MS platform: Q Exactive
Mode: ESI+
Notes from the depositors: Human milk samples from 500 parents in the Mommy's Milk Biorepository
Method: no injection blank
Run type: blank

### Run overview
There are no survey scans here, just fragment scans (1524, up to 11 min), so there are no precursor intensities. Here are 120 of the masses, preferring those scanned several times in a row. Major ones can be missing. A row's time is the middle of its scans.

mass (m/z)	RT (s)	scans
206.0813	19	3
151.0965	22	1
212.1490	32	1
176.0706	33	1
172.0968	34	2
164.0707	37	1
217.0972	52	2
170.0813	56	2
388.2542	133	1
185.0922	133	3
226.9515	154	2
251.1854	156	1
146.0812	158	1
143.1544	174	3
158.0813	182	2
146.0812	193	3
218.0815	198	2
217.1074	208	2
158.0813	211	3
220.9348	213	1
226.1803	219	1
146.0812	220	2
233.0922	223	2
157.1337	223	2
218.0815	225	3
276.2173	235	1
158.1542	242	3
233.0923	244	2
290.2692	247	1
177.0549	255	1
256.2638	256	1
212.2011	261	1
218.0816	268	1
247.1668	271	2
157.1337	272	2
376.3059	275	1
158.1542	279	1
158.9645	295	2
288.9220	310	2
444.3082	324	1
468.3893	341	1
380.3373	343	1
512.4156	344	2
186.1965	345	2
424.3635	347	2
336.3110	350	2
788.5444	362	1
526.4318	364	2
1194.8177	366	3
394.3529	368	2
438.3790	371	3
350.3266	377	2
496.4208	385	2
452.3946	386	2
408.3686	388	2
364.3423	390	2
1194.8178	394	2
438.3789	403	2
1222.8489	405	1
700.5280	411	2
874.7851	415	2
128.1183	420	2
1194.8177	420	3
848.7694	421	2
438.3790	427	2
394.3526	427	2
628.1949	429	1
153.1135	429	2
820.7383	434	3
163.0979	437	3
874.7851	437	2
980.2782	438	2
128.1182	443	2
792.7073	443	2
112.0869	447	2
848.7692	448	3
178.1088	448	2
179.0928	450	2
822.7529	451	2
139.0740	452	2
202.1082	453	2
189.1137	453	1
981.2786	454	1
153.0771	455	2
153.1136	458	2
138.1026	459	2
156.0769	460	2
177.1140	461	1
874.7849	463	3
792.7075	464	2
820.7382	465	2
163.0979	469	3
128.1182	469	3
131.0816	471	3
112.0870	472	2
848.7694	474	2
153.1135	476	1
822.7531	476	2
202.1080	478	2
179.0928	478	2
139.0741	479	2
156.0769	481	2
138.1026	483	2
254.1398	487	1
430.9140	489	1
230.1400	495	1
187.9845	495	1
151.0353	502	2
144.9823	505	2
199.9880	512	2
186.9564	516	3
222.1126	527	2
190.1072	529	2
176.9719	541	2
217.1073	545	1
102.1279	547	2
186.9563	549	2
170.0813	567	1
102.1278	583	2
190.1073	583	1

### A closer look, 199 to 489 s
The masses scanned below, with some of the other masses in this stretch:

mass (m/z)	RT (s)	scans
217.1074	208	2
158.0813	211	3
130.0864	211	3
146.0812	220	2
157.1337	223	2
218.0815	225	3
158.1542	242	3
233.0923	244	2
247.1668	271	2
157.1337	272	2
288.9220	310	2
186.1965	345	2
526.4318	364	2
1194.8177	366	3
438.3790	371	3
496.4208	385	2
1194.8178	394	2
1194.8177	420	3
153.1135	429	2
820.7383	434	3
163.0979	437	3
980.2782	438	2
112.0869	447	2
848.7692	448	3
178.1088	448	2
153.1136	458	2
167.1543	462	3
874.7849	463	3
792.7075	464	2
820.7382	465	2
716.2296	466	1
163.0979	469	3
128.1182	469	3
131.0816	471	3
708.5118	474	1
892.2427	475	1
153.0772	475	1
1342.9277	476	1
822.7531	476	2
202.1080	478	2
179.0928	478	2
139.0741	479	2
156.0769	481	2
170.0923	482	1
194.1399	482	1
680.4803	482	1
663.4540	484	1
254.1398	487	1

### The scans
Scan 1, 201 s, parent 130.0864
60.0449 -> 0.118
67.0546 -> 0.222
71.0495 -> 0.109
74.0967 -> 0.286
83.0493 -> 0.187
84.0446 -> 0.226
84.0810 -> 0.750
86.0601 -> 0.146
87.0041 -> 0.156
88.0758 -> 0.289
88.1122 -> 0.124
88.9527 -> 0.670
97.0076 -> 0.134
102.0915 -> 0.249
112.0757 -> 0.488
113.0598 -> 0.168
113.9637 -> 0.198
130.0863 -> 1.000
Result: C6H12NO2+; most likely C6H11NO2 as [M+H]+. No structure assigned.
Assigned peaks: m/z 130.0863 C6H12NO2+ (precursor); m/z 113.0598 C6H9O2+ (loss of NH3); m/z 112.0757 C6H10NO+ (loss of H2O); m/z 102.0915 C5H12NO+ (loss of CO); m/z 88.0758 C4H10NO+ (loss of C2H2O); m/z 86.0601 C4H8NO+ (loss of C2H4O); m/z 84.0810 C5H10N+ (loss of CH2O2); m/z 84.0446 C4H6NO+ (loss of C2H6O); m/z 83.0493 C5H7O+ (loss of CH5NO); m/z 74.0967 C4H12N+ (loss of C2O2); m/z 71.0495 C4H7O+ (loss of C2H5NO); m/z 67.0546 C5H7+ (loss of CH5NO2); m/z 60.0449 C2H6NO+ (loss of C4H6O)

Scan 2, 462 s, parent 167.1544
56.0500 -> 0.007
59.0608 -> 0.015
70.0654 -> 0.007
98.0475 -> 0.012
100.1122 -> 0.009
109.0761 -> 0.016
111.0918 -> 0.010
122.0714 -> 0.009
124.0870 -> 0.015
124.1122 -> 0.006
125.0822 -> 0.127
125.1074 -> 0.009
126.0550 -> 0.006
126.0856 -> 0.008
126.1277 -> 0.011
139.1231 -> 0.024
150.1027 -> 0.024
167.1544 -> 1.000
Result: Ion formula probably C10H19N2+. This ion alone may not settle the call.

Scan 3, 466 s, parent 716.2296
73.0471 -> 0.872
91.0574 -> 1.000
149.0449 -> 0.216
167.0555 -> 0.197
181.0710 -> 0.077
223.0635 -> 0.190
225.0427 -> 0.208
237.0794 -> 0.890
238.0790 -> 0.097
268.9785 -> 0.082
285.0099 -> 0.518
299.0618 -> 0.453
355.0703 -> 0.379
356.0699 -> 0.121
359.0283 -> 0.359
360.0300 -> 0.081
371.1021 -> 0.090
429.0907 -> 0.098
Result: Reads as siloxane background ion.

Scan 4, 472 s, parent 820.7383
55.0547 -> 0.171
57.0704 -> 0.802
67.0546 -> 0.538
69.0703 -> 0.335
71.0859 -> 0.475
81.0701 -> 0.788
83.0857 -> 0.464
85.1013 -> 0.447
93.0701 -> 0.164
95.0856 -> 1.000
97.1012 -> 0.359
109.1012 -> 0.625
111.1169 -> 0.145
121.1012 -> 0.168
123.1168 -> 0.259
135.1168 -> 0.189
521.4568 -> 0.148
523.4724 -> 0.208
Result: C51H98NO6+; most likely C51H94O6 as [M+NH4]+. No structure assigned.
Assigned peaks: m/z 523.4724 C33H63O4+; m/z 521.4568 C33H61O4+; m/z 135.1168 C10H15+; m/z 123.1168 C9H15+; m/z 121.1012 C9H13+; m/z 111.1169 C8H15+; m/z 109.1012 C8H13+; m/z 97.1012 C7H13+; m/z 95.0856 C7H11+; m/z 93.0701 C7H9+; m/z 85.1013 C6H13+; m/z 83.0857 C6H11+; m/z 81.0701 C6H9+; m/z 71.0859 C5H11+; m/z 69.0703 C5H9+; m/z 67.0546 C5H7+; m/z 57.0704 C4H9+; m/z 55.0547 C4H7+

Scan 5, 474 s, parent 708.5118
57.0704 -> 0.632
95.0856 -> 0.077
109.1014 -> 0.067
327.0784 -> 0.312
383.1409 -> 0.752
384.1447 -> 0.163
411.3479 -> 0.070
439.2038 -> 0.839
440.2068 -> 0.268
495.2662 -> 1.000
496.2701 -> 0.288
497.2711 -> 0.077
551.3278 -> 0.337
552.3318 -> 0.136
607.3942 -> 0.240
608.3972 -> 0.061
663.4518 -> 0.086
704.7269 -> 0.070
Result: Low-mass fragments fit 109.1014 C8H13+, 95.0856 C7H11+, 57.0704 C4H9+.

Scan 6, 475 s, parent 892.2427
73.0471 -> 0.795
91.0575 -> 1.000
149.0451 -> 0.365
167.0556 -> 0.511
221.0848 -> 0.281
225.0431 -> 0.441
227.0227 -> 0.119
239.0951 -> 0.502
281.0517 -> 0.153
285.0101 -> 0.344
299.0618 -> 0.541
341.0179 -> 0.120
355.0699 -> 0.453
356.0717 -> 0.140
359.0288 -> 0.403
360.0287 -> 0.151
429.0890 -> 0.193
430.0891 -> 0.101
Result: Unknown.

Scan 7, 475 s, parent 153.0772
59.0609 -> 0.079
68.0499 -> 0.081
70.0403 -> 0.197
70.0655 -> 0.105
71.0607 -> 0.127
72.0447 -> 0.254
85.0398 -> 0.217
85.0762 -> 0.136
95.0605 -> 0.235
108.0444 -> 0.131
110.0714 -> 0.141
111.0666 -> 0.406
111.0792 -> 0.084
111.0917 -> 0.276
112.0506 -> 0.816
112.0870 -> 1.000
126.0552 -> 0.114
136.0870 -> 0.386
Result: Ion formula probably C6H9N4O+.
Assigned peaks: m/z 112.0506 C4H6N3O+ (loss of C2H3N); m/z 111.0666 C4H7N4+ (loss of C2H2O); m/z 110.0714 C5H8N3+ (loss of HNCO); m/z 95.0605 C5H7N2+ (loss of CH2N2O); m/z 85.0762 C4H9N2+ (loss of C2N2O); m/z 85.0398 C3H5N2O+ (loss of C3H4N2); m/z 72.0447 C3H6NO+ (loss of C3H3N3); m/z 71.0607 C3H7N2+ (loss of C3H2N2O); m/z 70.0655 C4H8N+ (loss of C2HN3O); m/z 68.0499 C4H6N+ (loss of C2H3N3O); m/z 59.0609 C2H7N2+ (loss of C4H2N2O)

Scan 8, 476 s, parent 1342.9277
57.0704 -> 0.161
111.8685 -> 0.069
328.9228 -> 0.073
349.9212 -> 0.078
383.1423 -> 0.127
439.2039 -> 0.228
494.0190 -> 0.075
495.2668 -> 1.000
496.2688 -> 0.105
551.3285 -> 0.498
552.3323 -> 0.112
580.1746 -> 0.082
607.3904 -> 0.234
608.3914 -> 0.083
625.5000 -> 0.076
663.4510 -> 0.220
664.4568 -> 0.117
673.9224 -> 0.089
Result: Likely Tris(2,4-di-tert-butylphenyl)phosphate, CC(C)(C)c1ccc(OP(=O)(Oc2ccc(C(C)(C)C)cc2C(C)(C)C)Oc2ccc(C(C)(C)C)cc2C(C)(C)C)c(C(C)(C)C)c1 (C42H63O4P, [2M+NH4]+). Class: Organic phosphoric acids and derivatives. This ion alone may not settle the call.
Assigned peaks: m/z 494.0190 C23H14NO8P2+; m/z 439.2039 C26H32O4P+; m/z 57.0704 C4H9+ from *C(C)(C)C

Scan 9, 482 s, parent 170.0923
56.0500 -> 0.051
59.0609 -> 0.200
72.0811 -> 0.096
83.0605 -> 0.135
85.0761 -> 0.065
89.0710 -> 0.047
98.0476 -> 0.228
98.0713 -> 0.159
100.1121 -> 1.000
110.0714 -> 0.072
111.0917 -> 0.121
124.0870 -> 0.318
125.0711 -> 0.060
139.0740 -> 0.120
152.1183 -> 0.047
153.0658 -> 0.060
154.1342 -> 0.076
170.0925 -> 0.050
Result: C7H12N3O2+; most likely C7H11N3O2 as [M+H]+. No structure assigned.
Assigned peaks: m/z 170.0925 C7H12N3O2+ (precursor); m/z 153.0658 C7H9N2O2+ (loss of NH3); m/z 139.0740 C6H9N3O+•; m/z 125.0711 C6H9N2O+ (loss of CH3NO); m/z 124.0870 C6H10N3+ (loss of CH2O2); m/z 111.0917 C6H11N2+ (loss of CHNO2); m/z 110.0714 C5H8N3+ (loss of C2H4O2); m/z 98.0713 C4H8N3+ (loss of C3H4O2); m/z 89.0710 C3H9N2O+ (loss of C4H3NO); m/z 85.0761 C4H9N2+ (loss of C3H3NO2); m/z 83.0605 C4H7N2+ (loss of C3H5NO2); m/z 72.0811 C4H10N+ (loss of C3H2N2O2); m/z 59.0609 C2H7N2+ (loss of C5H5NO2); m/z 56.0500 C3H6N+ (loss of C4H6N2O2)

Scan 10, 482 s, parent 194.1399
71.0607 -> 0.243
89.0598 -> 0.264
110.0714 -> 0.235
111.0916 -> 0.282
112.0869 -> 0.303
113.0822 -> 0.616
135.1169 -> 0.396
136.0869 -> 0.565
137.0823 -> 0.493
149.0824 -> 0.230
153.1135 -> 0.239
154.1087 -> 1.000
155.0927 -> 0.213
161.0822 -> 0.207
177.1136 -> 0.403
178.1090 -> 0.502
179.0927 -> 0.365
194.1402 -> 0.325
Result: Ion formula probably C9H16N5+.
Assigned peaks: m/z 194.1402 C9H16N5+ (precursor); m/z 178.1090 C8H12N5+ (loss of CH4); m/z 154.1087 C6H12N5+ (loss of C3H4); m/z 153.1135 C7H13N4+ (loss of C2H3N); m/z 149.0824 C7H9N4+ (loss of C2H7N); m/z 137.0823 C6H9N4+ (loss of C3H7N); m/z 136.0869 C7H10N3+ (loss of C2H6N2); m/z 113.0822 C4H9N4+ (loss of C5H7N); m/z 112.0869 C5H10N3+ (loss of C4H6N2); m/z 111.0916 C6H11N2+ (loss of C3H5N3); m/z 110.0714 C5H8N3+ (loss of C4H8N2); m/z 71.0607 C3H7N2+ (loss of C6H9N3)

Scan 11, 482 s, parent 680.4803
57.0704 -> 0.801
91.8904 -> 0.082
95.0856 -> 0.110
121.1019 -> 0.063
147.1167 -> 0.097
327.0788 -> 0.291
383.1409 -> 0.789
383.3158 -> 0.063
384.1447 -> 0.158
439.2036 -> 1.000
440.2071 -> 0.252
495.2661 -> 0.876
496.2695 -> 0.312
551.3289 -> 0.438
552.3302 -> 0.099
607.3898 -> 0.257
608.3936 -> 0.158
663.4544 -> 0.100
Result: C42H67NO4P+; most likely C42H63O4P as [M+NH4]+. No structure assigned. Class: Organic phosphoric acids and derivatives.
Assigned peaks: m/z 663.4544 C42H64O4P+ (loss of NH3); m/z 607.3898 C38H56O4P+ (loss of C4H11N); m/z 551.3289 C34H48O4P+ (loss of C8H19N); m/z 495.2661 C30H40O4P+ (loss of C12H27N); m/z 439.2036 C26H32O4P+; m/z 383.1409 C22H24O4P+; m/z 327.0788 C18H16O4P+; m/z 147.1167 C11H15+; m/z 121.1019 C9H13+; m/z 95.0856 C7H11+; m/z 57.0704 C4H9+

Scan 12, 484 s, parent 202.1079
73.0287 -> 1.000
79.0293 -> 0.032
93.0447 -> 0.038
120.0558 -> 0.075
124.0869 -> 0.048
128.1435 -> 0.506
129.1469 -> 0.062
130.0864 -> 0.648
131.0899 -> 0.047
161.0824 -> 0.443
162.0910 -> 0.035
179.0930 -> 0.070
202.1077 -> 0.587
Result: The ion is C9H16NO4+. This scan alone may not settle the call.
Assigned peaks: m/z 202.1077 C9H16NO4+ (precursor); m/z 130.0864 C6H12NO2+ (loss of C3H4O2); m/z 73.0287 C3H5O2+ (loss of C6H11NO2)

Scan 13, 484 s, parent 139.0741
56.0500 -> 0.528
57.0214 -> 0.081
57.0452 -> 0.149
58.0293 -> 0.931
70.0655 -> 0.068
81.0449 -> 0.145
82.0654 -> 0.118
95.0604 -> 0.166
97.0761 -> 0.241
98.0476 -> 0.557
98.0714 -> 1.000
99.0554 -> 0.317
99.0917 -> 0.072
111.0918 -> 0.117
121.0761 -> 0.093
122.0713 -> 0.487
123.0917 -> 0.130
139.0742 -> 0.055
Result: Low-mass fragments fit 122.0713 C6H8N3+, 99.0554 C4H7N2O+, 98.0714 C4H8N3+, 97.0761 C5H9N2+, 95.0604 C5H7N2+, 82.0654 C5H8N+, 81.0449 C4H5N2+, 70.0655 C4H8N+.

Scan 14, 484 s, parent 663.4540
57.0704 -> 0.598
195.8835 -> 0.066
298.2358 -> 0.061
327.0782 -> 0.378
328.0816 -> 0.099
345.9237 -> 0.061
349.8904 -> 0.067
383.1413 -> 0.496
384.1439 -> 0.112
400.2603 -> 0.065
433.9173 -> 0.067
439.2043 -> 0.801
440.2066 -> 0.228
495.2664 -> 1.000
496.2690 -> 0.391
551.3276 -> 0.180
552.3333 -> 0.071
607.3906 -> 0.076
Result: Elutes with scan 11, and the two masses fit one molecule, C42H63O4P, as [M+NH4]+ there and [M+H]+ here. Likely Tris(2,4-di-tert-butylphenyl)phosphate, CC(C)(C)c1ccc(OP(=O)(Oc2ccc(C(C)(C)C)cc2C(C)(C)C)Oc2ccc(C(C)(C)C)cc2C(C)(C)C)c(C(C)(C)C)c1 (C42H63O4P, [M+H]+). Class: Organic phosphoric acids and derivatives.
Assigned peaks: m/z 607.3906 C38H56O4P+ (loss of C4H8); m/z 551.3276 C34H48O4P+ (loss of C8H16); m/z 495.2664 C30H40O4P+ (loss of C12H24); m/z 439.2043 C26H32O4P+; m/z 383.1413 C22H24O4P+; m/z 327.0782 C18H16O4P+; m/z 57.0704 C4H9+ from *C(C)(C)C
Chance of each structure for C42H63O4P [M+H]+: Tris(2,4-di-tert-butylphenyl)phosphate, CC(C)(C)c1ccc(OP(=O)(Oc2ccc(C(C)(C)C)cc2C(C)(C)C)Oc2ccc(C(C)(C)C)cc2C(C)(C)C)c(C(C)(C)C)c1, p=0.73; something else, p=0.27

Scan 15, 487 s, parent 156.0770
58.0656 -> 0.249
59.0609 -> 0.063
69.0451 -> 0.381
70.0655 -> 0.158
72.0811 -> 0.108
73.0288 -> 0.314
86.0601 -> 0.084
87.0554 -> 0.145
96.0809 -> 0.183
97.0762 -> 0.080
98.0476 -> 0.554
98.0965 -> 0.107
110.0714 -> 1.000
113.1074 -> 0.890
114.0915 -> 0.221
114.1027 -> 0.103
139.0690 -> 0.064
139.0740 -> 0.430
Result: C6H10N3O2+; most likely C6H9N3O2 as [M+H]+. No structure assigned.
Assigned peaks: m/z 139.0740 C6H9N3O+•; m/z 110.0714 C5H8N3+ (loss of CH2O2); m/z 97.0762 C5H9N2+ (loss of CHNO2); m/z 87.0554 C3H7N2O+ (loss of C3H3NO); m/z 86.0601 C4H8NO+ (loss of C2H2N2O); m/z 73.0288 C3H5O2+ (loss of C3H5N3); m/z 72.0811 C4H10N+ (loss of C2N2O2); m/z 70.0655 C4H8N+ (loss of C2H2N2O2); m/z 69.0451 C3H5N2+ (loss of C3H5NO2); m/z 59.0609 C2H7N2+ (loss of C4H3NO2); m/z 58.0656 C3H8N+ (loss of C3H2N2O2)

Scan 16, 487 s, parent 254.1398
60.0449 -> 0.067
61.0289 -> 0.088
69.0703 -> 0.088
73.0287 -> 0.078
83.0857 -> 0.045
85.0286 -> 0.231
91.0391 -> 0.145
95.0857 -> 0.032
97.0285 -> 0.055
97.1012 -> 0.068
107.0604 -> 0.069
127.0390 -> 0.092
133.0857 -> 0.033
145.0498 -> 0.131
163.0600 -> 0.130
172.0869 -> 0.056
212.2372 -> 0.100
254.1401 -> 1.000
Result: Low-mass fragments fit 172.0869 C10H10N3+, 145.0498 C6H9O4+, 127.0390 C6H7O3+, 107.0604 C6H7N2+, 97.1012 C7H13+, 97.0285 C5H5O2+, 95.0857 C7H11+, 91.0391 C3H7O3+, 85.0286 C4H5O2+, 83.0857 C6H11+, 73.0287 C3H5O2+, 69.0703 C5H9+, 61.0289 C2H5O2+, 60.0449 C2H6NO+. Formula candidates: C13H20NO4+, score 0.18.

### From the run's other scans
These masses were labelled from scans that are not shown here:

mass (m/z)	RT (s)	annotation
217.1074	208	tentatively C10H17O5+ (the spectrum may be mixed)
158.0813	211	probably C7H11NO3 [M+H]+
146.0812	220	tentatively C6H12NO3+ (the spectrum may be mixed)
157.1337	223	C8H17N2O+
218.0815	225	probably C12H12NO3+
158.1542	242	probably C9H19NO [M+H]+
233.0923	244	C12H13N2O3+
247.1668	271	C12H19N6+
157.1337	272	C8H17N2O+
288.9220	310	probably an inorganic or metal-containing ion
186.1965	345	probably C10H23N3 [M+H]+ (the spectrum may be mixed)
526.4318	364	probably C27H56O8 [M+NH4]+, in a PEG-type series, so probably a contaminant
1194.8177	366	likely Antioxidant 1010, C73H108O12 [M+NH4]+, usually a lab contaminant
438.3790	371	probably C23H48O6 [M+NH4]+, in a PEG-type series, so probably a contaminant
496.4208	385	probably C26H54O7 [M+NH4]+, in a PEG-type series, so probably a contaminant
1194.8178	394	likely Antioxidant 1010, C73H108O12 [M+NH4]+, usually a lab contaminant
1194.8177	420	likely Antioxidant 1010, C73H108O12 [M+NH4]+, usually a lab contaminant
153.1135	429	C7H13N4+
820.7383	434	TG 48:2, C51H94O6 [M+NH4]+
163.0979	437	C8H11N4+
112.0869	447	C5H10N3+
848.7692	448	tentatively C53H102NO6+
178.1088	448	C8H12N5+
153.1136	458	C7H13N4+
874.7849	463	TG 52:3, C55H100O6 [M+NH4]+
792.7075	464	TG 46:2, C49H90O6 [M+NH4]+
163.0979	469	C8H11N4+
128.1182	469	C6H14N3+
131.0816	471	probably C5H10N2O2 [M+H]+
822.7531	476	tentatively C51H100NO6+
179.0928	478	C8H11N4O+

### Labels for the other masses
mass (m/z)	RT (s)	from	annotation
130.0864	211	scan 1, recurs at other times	probably C6H11NO2 [M+H]+ (perhaps background, or a peak's tail)
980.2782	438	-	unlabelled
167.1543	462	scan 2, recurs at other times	tentatively C10H19N2+ (perhaps background, or a peak's tail)
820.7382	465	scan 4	probably C51H94O6 [M+NH4]+
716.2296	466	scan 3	probably a siloxane background ion
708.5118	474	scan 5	unlabelled
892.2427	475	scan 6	unlabelled
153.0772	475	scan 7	tentatively C6H9N4O+
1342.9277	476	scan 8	likely Tris(2,4-di-tert-butylphenyl)phosphate, C42H63O4P [2M+NH4]+, usually a lab contaminant
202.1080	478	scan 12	probably C9H16NO4+
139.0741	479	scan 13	unlabelled
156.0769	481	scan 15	probably C6H9N3O2 [M+H]+
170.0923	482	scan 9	probably C7H11N3O2 [M+H]+
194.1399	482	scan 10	tentatively C9H16N5+
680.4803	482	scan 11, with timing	probably [M+NH4]+ of the molecule that gives 663.4540 (likely Tris(2,4-di-tert-butylphenyl)phosphate), usually a lab contaminant
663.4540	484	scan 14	likely Tris(2,4-di-tert-butylphenyl)phosphate, C42H63O4P [M+H]+, usually a lab contaminant
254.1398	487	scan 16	unlabelled

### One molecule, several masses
- At 484 s, 2 masses probably come from one molecule, likely Tris(2,4-di-tert-butylphenyl)phosphate (C42H63O4P), usually a lab contaminant: 663.4540 [M+H]+ and 680.4803 [M+NH4]+.